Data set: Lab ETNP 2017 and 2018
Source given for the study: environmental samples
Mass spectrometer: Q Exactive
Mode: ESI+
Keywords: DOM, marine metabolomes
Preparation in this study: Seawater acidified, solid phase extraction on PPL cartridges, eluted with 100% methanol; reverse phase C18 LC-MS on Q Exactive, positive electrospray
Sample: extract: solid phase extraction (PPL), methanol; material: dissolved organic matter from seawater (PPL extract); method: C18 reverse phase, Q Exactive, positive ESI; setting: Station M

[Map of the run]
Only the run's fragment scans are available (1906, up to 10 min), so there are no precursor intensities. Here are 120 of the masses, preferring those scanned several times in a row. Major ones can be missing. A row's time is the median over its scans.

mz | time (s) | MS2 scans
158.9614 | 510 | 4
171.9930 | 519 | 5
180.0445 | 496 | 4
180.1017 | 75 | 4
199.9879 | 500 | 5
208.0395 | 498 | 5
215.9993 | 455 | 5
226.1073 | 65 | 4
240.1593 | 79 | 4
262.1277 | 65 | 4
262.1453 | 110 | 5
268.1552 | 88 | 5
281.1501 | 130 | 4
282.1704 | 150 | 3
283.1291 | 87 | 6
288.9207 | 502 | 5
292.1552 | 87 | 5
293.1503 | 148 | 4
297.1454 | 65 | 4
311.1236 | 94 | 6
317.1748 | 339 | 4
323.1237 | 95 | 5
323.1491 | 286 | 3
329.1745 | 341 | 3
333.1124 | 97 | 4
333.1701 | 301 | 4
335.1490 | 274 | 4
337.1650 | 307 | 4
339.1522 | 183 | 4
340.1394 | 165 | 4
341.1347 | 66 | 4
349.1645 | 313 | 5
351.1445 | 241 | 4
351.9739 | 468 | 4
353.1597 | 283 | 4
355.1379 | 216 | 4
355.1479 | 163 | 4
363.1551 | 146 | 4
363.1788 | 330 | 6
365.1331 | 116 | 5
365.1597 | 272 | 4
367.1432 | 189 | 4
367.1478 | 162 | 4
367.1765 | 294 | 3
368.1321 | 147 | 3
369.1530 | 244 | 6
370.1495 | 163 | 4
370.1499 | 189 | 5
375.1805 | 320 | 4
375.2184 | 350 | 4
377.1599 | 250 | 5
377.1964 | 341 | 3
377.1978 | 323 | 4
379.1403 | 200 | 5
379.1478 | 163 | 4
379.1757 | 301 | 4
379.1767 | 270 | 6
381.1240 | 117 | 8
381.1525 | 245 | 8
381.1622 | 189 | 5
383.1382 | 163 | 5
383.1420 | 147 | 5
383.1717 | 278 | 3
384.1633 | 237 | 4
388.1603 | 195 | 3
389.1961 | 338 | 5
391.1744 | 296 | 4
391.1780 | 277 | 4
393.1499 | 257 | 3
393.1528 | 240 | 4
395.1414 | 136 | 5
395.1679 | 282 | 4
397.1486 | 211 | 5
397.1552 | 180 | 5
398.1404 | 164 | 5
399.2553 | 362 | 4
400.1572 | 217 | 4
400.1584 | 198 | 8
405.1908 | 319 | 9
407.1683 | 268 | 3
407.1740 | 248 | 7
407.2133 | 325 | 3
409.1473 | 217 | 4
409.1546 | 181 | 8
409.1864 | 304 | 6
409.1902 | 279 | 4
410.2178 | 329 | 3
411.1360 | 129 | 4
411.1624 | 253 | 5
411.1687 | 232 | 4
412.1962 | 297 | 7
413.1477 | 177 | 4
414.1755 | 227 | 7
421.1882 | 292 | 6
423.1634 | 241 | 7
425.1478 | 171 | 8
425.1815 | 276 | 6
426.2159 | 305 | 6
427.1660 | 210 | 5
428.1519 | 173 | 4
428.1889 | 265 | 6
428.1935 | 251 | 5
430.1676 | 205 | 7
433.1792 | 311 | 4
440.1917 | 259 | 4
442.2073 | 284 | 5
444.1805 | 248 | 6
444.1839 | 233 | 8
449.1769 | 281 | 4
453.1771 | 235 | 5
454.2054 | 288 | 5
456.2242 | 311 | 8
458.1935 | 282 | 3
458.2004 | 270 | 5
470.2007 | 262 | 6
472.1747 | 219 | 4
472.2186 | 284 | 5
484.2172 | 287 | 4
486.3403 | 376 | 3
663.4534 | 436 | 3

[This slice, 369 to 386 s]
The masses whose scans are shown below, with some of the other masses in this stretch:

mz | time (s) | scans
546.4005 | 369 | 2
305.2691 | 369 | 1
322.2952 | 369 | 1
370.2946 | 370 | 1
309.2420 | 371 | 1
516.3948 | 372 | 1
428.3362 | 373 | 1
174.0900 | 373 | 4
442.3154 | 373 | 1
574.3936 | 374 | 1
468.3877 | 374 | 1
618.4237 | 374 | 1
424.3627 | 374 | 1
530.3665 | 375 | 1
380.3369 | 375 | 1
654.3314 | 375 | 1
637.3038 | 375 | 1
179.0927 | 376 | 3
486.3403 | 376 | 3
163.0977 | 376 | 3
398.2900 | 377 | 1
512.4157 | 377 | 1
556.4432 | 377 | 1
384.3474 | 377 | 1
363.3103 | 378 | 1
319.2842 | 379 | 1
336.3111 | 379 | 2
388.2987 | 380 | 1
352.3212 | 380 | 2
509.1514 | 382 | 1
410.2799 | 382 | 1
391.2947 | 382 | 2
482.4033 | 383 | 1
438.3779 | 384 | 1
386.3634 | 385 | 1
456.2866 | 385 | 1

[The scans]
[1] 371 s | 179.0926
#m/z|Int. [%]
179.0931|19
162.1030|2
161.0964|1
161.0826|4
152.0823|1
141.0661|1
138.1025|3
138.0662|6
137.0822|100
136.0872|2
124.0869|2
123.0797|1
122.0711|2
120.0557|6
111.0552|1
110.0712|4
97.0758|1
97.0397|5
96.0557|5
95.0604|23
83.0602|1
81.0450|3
The ion is C8H11N4O+. (p = 1.00).
Peak formulas, by exact mass:
  m/z 179.0931 C8H11N4O+ (precursor)
  m/z 161.0826 C8H9N4+ (H2O lost)
  m/z 138.0662 C6H8N3O+ (C2H3N lost)
  m/z 137.0822 C6H9N4+ (C2H2O lost)
  m/z 120.0557 C6H6N3+ (C2H5NO lost)
  m/z 110.0712 C5H8N3+ (C3H3NO lost)
  m/z 97.0397 C4H5N2O+ (C4H6N2 lost)
  m/z 96.0557 C4H6N3+ (C4H5NO lost)
  m/z 95.0604 C5H7N2+ (C3H4N2O lost)

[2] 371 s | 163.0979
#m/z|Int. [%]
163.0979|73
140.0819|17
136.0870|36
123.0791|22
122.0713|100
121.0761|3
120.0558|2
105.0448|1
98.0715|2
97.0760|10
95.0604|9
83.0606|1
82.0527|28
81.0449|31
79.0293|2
The ion is C8H11N4+. (p = 1.00).
Peak formulas, by exact mass:
  m/z 163.0979 C8H11N4+ (precursor)
  m/z 136.0870 C7H10N3+ (HCN lost)
  m/z 123.0791 C6H9N3+•
  m/z 122.0713 C6H8N3+ (C2H3N lost)
  m/z 97.0760 C5H9N2+ (C3H2N2 lost)
  m/z 95.0604 C5H7N2+ (C3H4N2 lost)
  m/z 81.0449 C4H5N2+ (C4H6N2 lost)

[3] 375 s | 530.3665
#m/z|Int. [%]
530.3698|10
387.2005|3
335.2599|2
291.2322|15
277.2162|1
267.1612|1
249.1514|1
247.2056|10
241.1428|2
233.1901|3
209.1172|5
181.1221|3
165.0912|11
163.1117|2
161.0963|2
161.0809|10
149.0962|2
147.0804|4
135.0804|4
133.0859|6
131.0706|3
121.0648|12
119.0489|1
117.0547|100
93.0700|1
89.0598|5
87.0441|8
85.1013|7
[M+NH4]+ of C28H48O8; a weak lead is CCCCCCCCCc1ccc(OCCOCCOCCOCCOCCOCC(=O)OC)cc1 or something close to it. (p = 0.52).
Ranked candidates for C28H48O8 [M+NH4]+:
  CCCCCCCCCc1ccc(OCCOCCOCCOCCOCCOCC(=O)OC)cc1: 27%
  CCCCCCC(C)(C)c1ccc(OCCOCCOCCOCCOCCOCC(=O)OC)cc1 (in silico): 9%
  not listed: 64%
Peak formulas, by exact mass:
  m/z 530.3698 C28H52NO8+ (precursor)
  m/z 291.2322 C19H31O2+
  m/z 247.2056 C17H27O+
  m/z 209.1172 C12H17O3+
  m/z 165.0912 C10H13O2+
  m/z 161.0809 C7H13O4+
  m/z 147.0804 C10H11O+
  m/z 121.0648 C8H9O+
  m/z 117.0547 C5H9O3+
  m/z 87.0441 C4H7O2+
  m/z 85.1013 C6H13+

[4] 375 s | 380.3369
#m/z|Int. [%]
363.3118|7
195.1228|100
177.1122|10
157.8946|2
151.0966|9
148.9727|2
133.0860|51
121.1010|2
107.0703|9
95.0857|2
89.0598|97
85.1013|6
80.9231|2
[M+NH4]+ of C20H42O5; a weak lead is 3,6,9,12-Tetraoxatetracosan-1-ol, CCCCCCCCCCCCOCCOCCOCCOCCO or something close to it. (p = 0.69). Class: Organooxygen compounds.
Peak formulas, by exact mass:
  m/z 363.3118 C20H43O5+ (NH3 lost)
  m/z 195.1228 C8H19O5+
  m/z 151.0966 C6H15O4+
  m/z 107.0703 C4H11O3+
  m/z 85.1013 C6H13+

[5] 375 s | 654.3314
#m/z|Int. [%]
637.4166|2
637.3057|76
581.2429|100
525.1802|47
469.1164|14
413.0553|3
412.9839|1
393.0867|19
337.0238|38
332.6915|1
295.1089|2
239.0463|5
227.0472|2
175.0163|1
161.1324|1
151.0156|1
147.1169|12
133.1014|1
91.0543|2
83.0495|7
Tentatively CC(C)(C)c1ccc(OP2(=O)OCC3(CO2)COP(=O)(Oc2ccc(C(C)(C)C)cc2C(C)(C)C)OC3)c(C(C)(C)C)c1 (C33H50O8P2, [M+NH4]+). (p = 0.66). Class: Organic phosphoric acids and derivatives.
Ranked candidates for C33H50O8P2 [M+NH4]+:
  CC(C)(C)c1ccc(OP2(=O)OCC3(CO2)COP(=O)(Oc2ccc(C(C)(C)C)cc2C(C)(C)C)OC3)c(C(C)(C)C)c1: 66%
  not listed: 34%
Peak formulas, by exact mass:
  m/z 637.3057 C33H51O8P2+ (NH3 lost)
  m/z 581.2429 C29H43O8P2+ (C4H11N lost)
  m/z 525.1802 C25H35O8P2+
  m/z 469.1164 C21H27O8P2+
  m/z 393.0867 C15H23O8P2+
  m/z 337.0238 C11H15O8P2+
  m/z 239.0463 C11H12O4P+
  m/z 147.1169 C11H15+
  m/z 83.0495 C5H7O+

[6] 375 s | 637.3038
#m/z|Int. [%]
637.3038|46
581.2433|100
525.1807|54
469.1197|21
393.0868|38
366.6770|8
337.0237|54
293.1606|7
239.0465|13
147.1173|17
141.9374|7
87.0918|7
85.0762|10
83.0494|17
Appears at about the same time as scan 5, and the two masses fit one molecule, C33H50O8P2, as [M+NH4]+ there and [M+H]+ here. That would make the ion C33H51O8P2+.
Peak formulas, by exact mass:
  m/z 637.3038 C33H51O8P2+ (precursor)
  m/z 581.2433 C29H43O8P2+ (C4H8 lost)
  m/z 525.1807 C25H35O8P2+
  m/z 469.1197 C21H27O8P2+
  m/z 393.0868 C15H23O8P2+
  m/z 337.0237 C11H15O8P2+
  m/z 239.0465 C11H12O4P+
  m/z 147.1173 C11H15+
  m/z 83.0494 C5H7O+

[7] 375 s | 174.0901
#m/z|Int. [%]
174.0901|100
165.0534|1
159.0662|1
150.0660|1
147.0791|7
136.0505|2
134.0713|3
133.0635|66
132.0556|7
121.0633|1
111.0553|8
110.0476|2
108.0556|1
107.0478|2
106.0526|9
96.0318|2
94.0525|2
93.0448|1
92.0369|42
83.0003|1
Small ions: 132.0556 C7H6N3+.

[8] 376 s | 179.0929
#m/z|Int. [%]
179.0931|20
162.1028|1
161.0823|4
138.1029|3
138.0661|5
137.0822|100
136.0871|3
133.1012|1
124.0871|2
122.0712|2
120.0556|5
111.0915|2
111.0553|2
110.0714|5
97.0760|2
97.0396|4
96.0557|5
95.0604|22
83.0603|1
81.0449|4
The ion is C8H11N4O+. (p = 1.00).
Peak formulas, by exact mass:
  m/z 179.0931 C8H11N4O+ (precursor)
  m/z 161.0823 C8H9N4+ (H2O lost)
  m/z 138.0661 C6H8N3O+ (C2H3N lost)
  m/z 137.0822 C6H9N4+ (C2H2O lost)
  m/z 120.0556 C6H6N3+ (C2H5NO lost)
  m/z 110.0714 C5H8N3+ (C3H3NO lost)
  m/z 97.0396 C4H5N2O+ (C4H6N2 lost)
  m/z 96.0557 C4H6N3+ (C4H5NO lost)
  m/z 95.0604 C5H7N2+ (C3H4N2O lost)

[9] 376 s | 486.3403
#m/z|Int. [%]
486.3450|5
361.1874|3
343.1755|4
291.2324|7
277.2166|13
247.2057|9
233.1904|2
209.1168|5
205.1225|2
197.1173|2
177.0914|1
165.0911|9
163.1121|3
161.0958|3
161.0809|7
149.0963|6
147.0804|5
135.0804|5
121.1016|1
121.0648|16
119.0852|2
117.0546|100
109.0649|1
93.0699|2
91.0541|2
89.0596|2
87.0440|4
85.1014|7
[M+NH4]+ of C26H44O7; a weak lead is CCCCCCCCCc1ccc(OCCOCCOCCOCCOCC(=O)OC)cc1 or something close to it. (p = 0.51).
Peak formulas, by exact mass:
  m/z 486.3450 C26H48NO7+ (precursor)
  m/z 291.2324 C19H31O2+
  m/z 277.2166 C18H29O2+
  m/z 247.2057 C17H27O+
  m/z 209.1168 C12H17O3+
  m/z 165.0911 C10H13O2+
  m/z 161.0809 C7H13O4+
  m/z 149.0963 C10H13O+
  m/z 147.0804 C10H11O+
  m/z 135.0804 C9H11O+
  m/z 121.0648 C8H9O+
  m/z 117.0546 C5H9O3+
  m/z 85.1014 C6H13+

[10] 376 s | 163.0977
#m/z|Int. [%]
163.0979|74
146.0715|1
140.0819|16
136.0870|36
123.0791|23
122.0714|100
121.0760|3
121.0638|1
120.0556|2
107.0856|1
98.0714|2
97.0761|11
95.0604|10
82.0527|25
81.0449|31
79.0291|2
The ion is C8H11N4+. (p = 1.00).
Peak formulas, by exact mass:
  m/z 163.0979 C8H11N4+ (precursor)
  m/z 136.0870 C7H10N3+ (HCN lost)
  m/z 123.0791 C6H9N3+•
  m/z 122.0714 C6H8N3+ (C2H3N lost)
  m/z 97.0761 C5H9N2+ (C3H2N2 lost)
  m/z 95.0604 C5H7N2+ (C3H4N2 lost)
  m/z 81.0449 C4H5N2+ (C4H6N2 lost)

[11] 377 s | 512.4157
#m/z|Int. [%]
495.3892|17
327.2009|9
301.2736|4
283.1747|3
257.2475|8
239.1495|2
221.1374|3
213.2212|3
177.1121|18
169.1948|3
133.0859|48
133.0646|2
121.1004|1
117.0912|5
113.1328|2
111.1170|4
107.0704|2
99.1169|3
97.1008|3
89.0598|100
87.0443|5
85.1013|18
[M+NH4]+ of C26H54O8; probably Dodecylheptaglycol, CCCCCCCCCCCCOCCOCCOCCOCCOCCOCCOCCO or a near isomer. (p = 0.70). Class: Organooxygen compounds.
Peak formulas, by exact mass:
  m/z 495.3892 C26H55O8+ (NH3 lost)
  m/z 327.2009 C14H31O8+
  m/z 257.2475 C16H33O2+
  m/z 177.1121 C8H17O4+
  m/z 133.0859 C6H13O3+
  m/z 117.0912 C6H13O2+
  m/z 89.0598 C4H9O2+
  m/z 87.0443 C4H7O2+
  m/z 85.1013 C6H13+

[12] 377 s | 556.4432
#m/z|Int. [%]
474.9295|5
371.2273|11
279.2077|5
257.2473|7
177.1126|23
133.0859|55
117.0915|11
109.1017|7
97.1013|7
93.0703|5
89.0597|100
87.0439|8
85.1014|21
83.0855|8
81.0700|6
[M+NH4]+ of C28H58O9; a weak lead is Octaethylene glycol monododecyl ether, CCCCCCCCCCCCOCCOCCOCCOCCOCCOCCOCCOCCO or something close to it. (p = 0.56). Class: Organooxygen compounds.
Peak formulas, by exact mass:
  m/z 371.2273 C16H35O9+
  m/z 257.2473 C16H33O2+
  m/z 177.1126 C8H17O4+
  m/z 133.0859 C6H13O3+
  m/z 117.0915 C6H13O2+
  m/z 109.1017 C8H13+
  m/z 97.1013 C7H13+
  m/z 93.0703 C7H9+
  m/z 89.0597 C4H9O2+
  m/z 87.0439 C4H7O2+
  m/z 85.1014 C6H13+
  m/z 83.0855 C6H11+
  m/z 81.0700 C6H9+

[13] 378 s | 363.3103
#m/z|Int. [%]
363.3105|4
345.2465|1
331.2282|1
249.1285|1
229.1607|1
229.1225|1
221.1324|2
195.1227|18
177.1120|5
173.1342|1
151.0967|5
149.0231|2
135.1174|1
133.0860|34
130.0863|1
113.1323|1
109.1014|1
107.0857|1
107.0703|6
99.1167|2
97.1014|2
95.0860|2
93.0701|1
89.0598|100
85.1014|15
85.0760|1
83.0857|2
Elutes with scan 4, and together they fit one molecule, C20H42O5, as [M+NH4]+ there and [M+H]+ here. [M+H]+ of C20H42O5; a weak lead is 3,6,9,12-Tetraoxatetracosan-1-ol, CCCCCCCCCCCCOCCOCCOCCOCCO or something close to it. (p = 0.58). Class: Organooxygen compounds.
Ranked candidates for C20H42O5 [M+H]+:
  3,6,9,12-Tetraoxatetracosan-1-ol, CCCCCCCCCCCCOCCOCCOCCOCCO: 30%
  2-[2-[2-[2-(3-methylundecoxy)ethoxy]ethoxy]ethoxy]ethanol, CCCCCCCCC(C)CCOCCOCCOCCOCCO: 3%
  not listed: 67%
Peak formulas, by exact mass:
  m/z 363.3105 C20H43O5+ (precursor)
  m/z 195.1227 C8H19O5+
  m/z 151.0967 C6H15O4+
  m/z 107.0703 C4H11O3+
  m/z 85.1014 C6H13+

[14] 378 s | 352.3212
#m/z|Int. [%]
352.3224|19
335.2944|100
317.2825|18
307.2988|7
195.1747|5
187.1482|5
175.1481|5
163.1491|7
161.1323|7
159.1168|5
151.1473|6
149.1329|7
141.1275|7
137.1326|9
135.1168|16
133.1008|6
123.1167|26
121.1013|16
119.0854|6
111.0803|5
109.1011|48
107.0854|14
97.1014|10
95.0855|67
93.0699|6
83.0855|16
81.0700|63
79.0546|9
The ion is C22H42NO2+. (p = 1.00).
Peak formulas, by exact mass:
  m/z 352.3224 C22H42NO2+ (precursor)
  m/z 335.2944 C22H39O2+ (NH3 lost)
  m/z 307.2988 C21H39O+ (CH3NO lost)
  m/z 195.1747 C13H23O+
  m/z 187.1482 C14H19+
  m/z 175.1481 C13H19+
  m/z 163.1491 C12H19+
  m/z 161.1323 C12H17+
  m/z 159.1168 C12H15+
  m/z 151.1473 C11H19+
  m/z 149.1329 C11H17+
  m/z 141.1275 C9H17O+
  m/z 137.1326 C10H17+
  m/z 135.1168 C10H15+
  m/z 133.1008 C10H13+
  m/z 123.1167 C9H15+
  m/z 121.1013 C9H13+
  m/z 119.0854 C9H11+
  m/z 111.0803 C7H11O+
  m/z 109.1011 C8H13+
  m/z 107.0854 C8H11+
  m/z 97.1014 C7H13+
  m/z 95.0855 C7H11+
  m/z 93.0699 C7H9+
  m/z 83.0855 C6H11+
  m/z 81.0700 C6H9+
  m/z 79.0546 C6H7+

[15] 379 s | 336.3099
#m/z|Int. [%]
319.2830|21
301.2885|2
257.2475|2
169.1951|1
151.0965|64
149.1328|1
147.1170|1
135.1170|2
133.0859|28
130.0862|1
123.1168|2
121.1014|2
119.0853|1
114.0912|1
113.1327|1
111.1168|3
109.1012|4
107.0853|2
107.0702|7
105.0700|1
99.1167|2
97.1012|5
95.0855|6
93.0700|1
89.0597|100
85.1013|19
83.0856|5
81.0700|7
[M+NH4]+ of C18H38O4; probably Triethylene Glycol Monododecyl Ether, CCCCCCCCCCCCOCCOCCOCCO or a near isomer. (p = 0.72). Class: Organooxygen compounds.
Peak formulas, by exact mass:
  m/z 319.2830 C18H39O4+ (NH3 lost)
  m/z 151.0965 C6H15O4+
  m/z 109.1012 C8H13+
  m/z 107.0702 C4H11O3+
  m/z 97.1012 C7H13+
  m/z 95.0855 C7H11+
  m/z 85.1013 C6H13+
  m/z 83.0856 C6H11+
  m/z 81.0700 C6H9+

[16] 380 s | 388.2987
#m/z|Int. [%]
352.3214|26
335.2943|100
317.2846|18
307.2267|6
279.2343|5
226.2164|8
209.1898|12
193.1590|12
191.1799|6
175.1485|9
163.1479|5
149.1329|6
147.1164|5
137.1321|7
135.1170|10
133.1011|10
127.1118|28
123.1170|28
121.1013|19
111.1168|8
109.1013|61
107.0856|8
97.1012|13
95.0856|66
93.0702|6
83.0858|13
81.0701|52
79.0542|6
Precursor loses HCl to 352.3214. Small ions: 149.1329 C11H17+, 137.1321 C10H17+, 135.1170 C10H15+, 133.1011 C10H13+, 127.1118 C8H15O+, 123.1170 C9H15+, 121.1013 C9H13+, 111.1168 C8H15+, 109.1013 C8H13+, 107.0856 C8H11+, 97.1012 C7H13+, 95.0856 C7H11+, 93.0702 C7H9+, 83.0858 C6H11+, 81.0701 C6H9+, 79.0542 C6H7+.

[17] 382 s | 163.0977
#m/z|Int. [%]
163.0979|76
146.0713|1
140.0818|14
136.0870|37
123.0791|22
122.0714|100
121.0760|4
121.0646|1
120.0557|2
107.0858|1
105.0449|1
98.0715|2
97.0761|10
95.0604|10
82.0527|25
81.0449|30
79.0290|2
The ion is C8H11N4+. (p = 1.00).
Peak formulas, by exact mass:
  m/z 163.0979 C8H11N4+ (precursor)
  m/z 136.0870 C7H10N3+ (HCN lost)
  m/z 123.0791 C6H9N3+•
  m/z 122.0714 C6H8N3+ (C2H3N lost)
  m/z 97.0761 C5H9N2+ (C3H2N2 lost)
  m/z 95.0604 C5H7N2+ (C3H4N2 lost)
  m/z 81.0449 C4H5N2+ (C4H6N2 lost)

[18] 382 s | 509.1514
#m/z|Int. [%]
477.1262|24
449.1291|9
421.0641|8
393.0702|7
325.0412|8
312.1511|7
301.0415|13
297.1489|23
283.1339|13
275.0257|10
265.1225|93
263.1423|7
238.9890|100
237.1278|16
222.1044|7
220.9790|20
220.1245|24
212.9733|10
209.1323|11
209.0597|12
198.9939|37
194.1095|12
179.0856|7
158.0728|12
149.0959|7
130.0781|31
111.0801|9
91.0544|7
Likely calcium adduct ion: CaC15H32N3O12Na+. (p = 0.51)

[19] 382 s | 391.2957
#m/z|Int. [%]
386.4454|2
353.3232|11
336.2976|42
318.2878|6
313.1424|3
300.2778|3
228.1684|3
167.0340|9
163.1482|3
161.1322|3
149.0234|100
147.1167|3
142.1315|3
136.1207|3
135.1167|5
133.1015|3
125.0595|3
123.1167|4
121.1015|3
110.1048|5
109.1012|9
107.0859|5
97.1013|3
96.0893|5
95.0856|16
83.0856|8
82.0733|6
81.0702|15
Small ions: 109.1012 C8H13+, 95.0856 C7H11+, 83.0856 C6H11+, 81.0702 C6H9+.

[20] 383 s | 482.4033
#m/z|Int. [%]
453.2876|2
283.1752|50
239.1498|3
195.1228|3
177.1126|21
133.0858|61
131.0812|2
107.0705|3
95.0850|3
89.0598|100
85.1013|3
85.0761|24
Ion C25H56NO7+, likely [M+NH4]+ of C25H52O7; structure open. (p = 0.80). Class: Organooxygen compounds. A better scan would help confirm this.
Ranked candidates for C25H52O7 [M+NH4]+:
  CCCCCCCCCCCCCOCCOCCOCCOCCOCCOCCO: 22%
  CCCCCCCCCCCC(C)OCCOCCOCCOCCOCCOCCO (in silico): 6%
  not listed: 72%
Peak formulas, by exact mass:
  m/z 283.1752 C12H27O7+

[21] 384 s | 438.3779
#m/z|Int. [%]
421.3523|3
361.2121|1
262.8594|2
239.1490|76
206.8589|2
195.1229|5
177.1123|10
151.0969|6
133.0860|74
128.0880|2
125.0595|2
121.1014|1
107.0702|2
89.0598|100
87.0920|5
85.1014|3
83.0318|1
Ion C23H52NO6+, likely [M+NH4]+ of C23H48O6; structure open. (p = 0.89). Class: Organooxygen compounds.
Ranked candidates for C23H48O6 [M+NH4]+:
  2-[2-[2-[2-(2-tridecoxyethoxy)ethoxy]ethoxy]ethoxy]ethanol, CCCCCCCCCCCCCOCCOCCOCCOCCOCCO: 20%
  CCCCCCCCCCCC(C)OCCOCCOCCOCCOCCO (in silico): 11%
  not listed: 69%
Peak formulas, by exact mass:
  m/z 239.1490 C10H23O6+
  m/z 195.1229 C8H19O5+
  m/z 151.0969 C6H15O4+

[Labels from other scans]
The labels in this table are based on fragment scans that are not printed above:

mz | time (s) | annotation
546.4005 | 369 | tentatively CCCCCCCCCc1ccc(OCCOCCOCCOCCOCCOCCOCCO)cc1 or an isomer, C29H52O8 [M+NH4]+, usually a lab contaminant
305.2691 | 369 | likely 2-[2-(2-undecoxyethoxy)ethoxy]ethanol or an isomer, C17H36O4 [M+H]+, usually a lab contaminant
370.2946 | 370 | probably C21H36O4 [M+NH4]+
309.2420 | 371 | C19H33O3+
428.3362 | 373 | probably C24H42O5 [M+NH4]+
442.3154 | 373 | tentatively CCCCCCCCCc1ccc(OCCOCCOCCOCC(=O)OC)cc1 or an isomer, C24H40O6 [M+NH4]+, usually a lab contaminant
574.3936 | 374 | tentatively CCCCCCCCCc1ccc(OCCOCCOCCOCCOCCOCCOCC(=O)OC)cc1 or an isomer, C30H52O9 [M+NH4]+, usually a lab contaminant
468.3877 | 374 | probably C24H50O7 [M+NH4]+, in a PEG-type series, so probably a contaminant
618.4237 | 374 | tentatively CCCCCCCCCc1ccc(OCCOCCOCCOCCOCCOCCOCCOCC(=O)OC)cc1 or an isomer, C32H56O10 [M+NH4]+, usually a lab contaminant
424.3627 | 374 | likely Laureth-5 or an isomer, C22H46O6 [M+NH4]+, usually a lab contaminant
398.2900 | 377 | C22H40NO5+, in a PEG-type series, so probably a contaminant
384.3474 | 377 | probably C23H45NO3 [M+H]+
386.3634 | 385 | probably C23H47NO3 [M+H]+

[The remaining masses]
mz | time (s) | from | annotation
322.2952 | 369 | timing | probably [M+NH4]+ of the molecule that gives 305.2691 (likely 2-[2-(2-undecoxyethoxy)ethoxy]ethanol or an isomer), usually a lab contaminant
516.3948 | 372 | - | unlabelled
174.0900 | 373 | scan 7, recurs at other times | unlabelled (perhaps background, or a peak's tail)
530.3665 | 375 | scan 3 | tentatively CCCCCCCCCc1ccc(OCCOCCOCCOCCOCCOCC(=O)OC)cc1 or an isomer, C28H48O8 [M+NH4]+, usually a lab contaminant
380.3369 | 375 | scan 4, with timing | probably [M+NH4]+ of the molecule that gives 363.3103 (tentatively 3,6,9,12-Tetraoxatetracosan-1-ol or an isomer), usually a lab contaminant
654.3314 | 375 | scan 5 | tentatively CC(C)(C)c1ccc(OP2(=O)OCC3(CO2)COP(=O)(Oc2ccc(C(C)(C)C)cc2C(C)(C)C)OC3)c(C(C)(C)C)c1, C33H50O8P2 [M+NH4]+, usually a lab contaminant
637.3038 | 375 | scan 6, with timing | probably [M+H]+ of the molecule that gives 654.3314 (C33H50O8P2), usually a lab contaminant
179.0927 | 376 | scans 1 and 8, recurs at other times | C8H11N4O+ (perhaps background, or a peak's tail)
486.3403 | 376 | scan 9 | tentatively CCCCCCCCCc1ccc(OCCOCCOCCOCCOCC(=O)OC)cc1 or an isomer, C26H44O7 [M+NH4]+, usually a lab contaminant
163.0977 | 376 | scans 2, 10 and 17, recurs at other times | C8H11N4+ (perhaps background, or a peak's tail)
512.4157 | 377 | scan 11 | likely Dodecylheptaglycol or an isomer, C26H54O8 [M+NH4]+, usually a lab contaminant
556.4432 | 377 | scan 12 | tentatively Octaethylene glycol monododecyl ether or an isomer, C28H58O9 [M+NH4]+, usually a lab contaminant
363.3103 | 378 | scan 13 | tentatively 3,6,9,12-Tetraoxatetracosan-1-ol or an isomer, C20H42O5 [M+H]+, usually a lab contaminant
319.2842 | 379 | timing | probably [M+H]+ of the molecule that gives 336.3111 (likely Triethylene Glycol Monododecyl Ether or an isomer), usually a lab contaminant
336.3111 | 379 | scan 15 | likely Triethylene Glycol Monododecyl Ether or an isomer, C18H38O4 [M+NH4]+, usually a lab contaminant
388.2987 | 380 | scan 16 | unlabelled
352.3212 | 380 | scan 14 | C22H42NO2+
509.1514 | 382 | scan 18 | probably a calcium adduct ion
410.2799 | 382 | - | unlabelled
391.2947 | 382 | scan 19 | unlabelled
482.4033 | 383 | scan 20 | probably C25H52O7 [M+NH4]+
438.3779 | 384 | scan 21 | probably C23H48O6 [M+NH4]+
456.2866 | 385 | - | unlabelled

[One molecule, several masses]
- At 369 s, 2 masses probably come from one molecule, likely 2-[2-(2-undecoxyethoxy)ethoxy]ethanol or an isomer (C17H36O4), usually a lab contaminant: 305.2691 [M+H]+ and 322.2952 [M+NH4]+.
- At 375 s, 2 masses probably come from one molecule, tentatively CC(C)(C)c1ccc(OP2(=O)OCC3(CO2)COP(=O)(Oc2ccc(C(C)(C)C)cc2C(C)(C)C)OC3)c(C(C)(C)C)c1 (C33H50O8P2), usually a lab contaminant: 654.3314 [M+NH4]+ and 637.3038 [M+H]+.
- At 378 s, 2 masses probably come from one molecule, tentatively 3,6,9,12-Tetraoxatetracosan-1-ol or an isomer (C20H42O5), usually a lab contaminant: 363.3103 [M+H]+ and 380.3369 [M+NH4]+.
- At 379 s, 2 masses probably come from one molecule, likely Triethylene Glycol Monododecyl Ether or an isomer (C18H38O4), usually a lab contaminant: 336.3111 [M+NH4]+ and 319.2842 [M+H]+.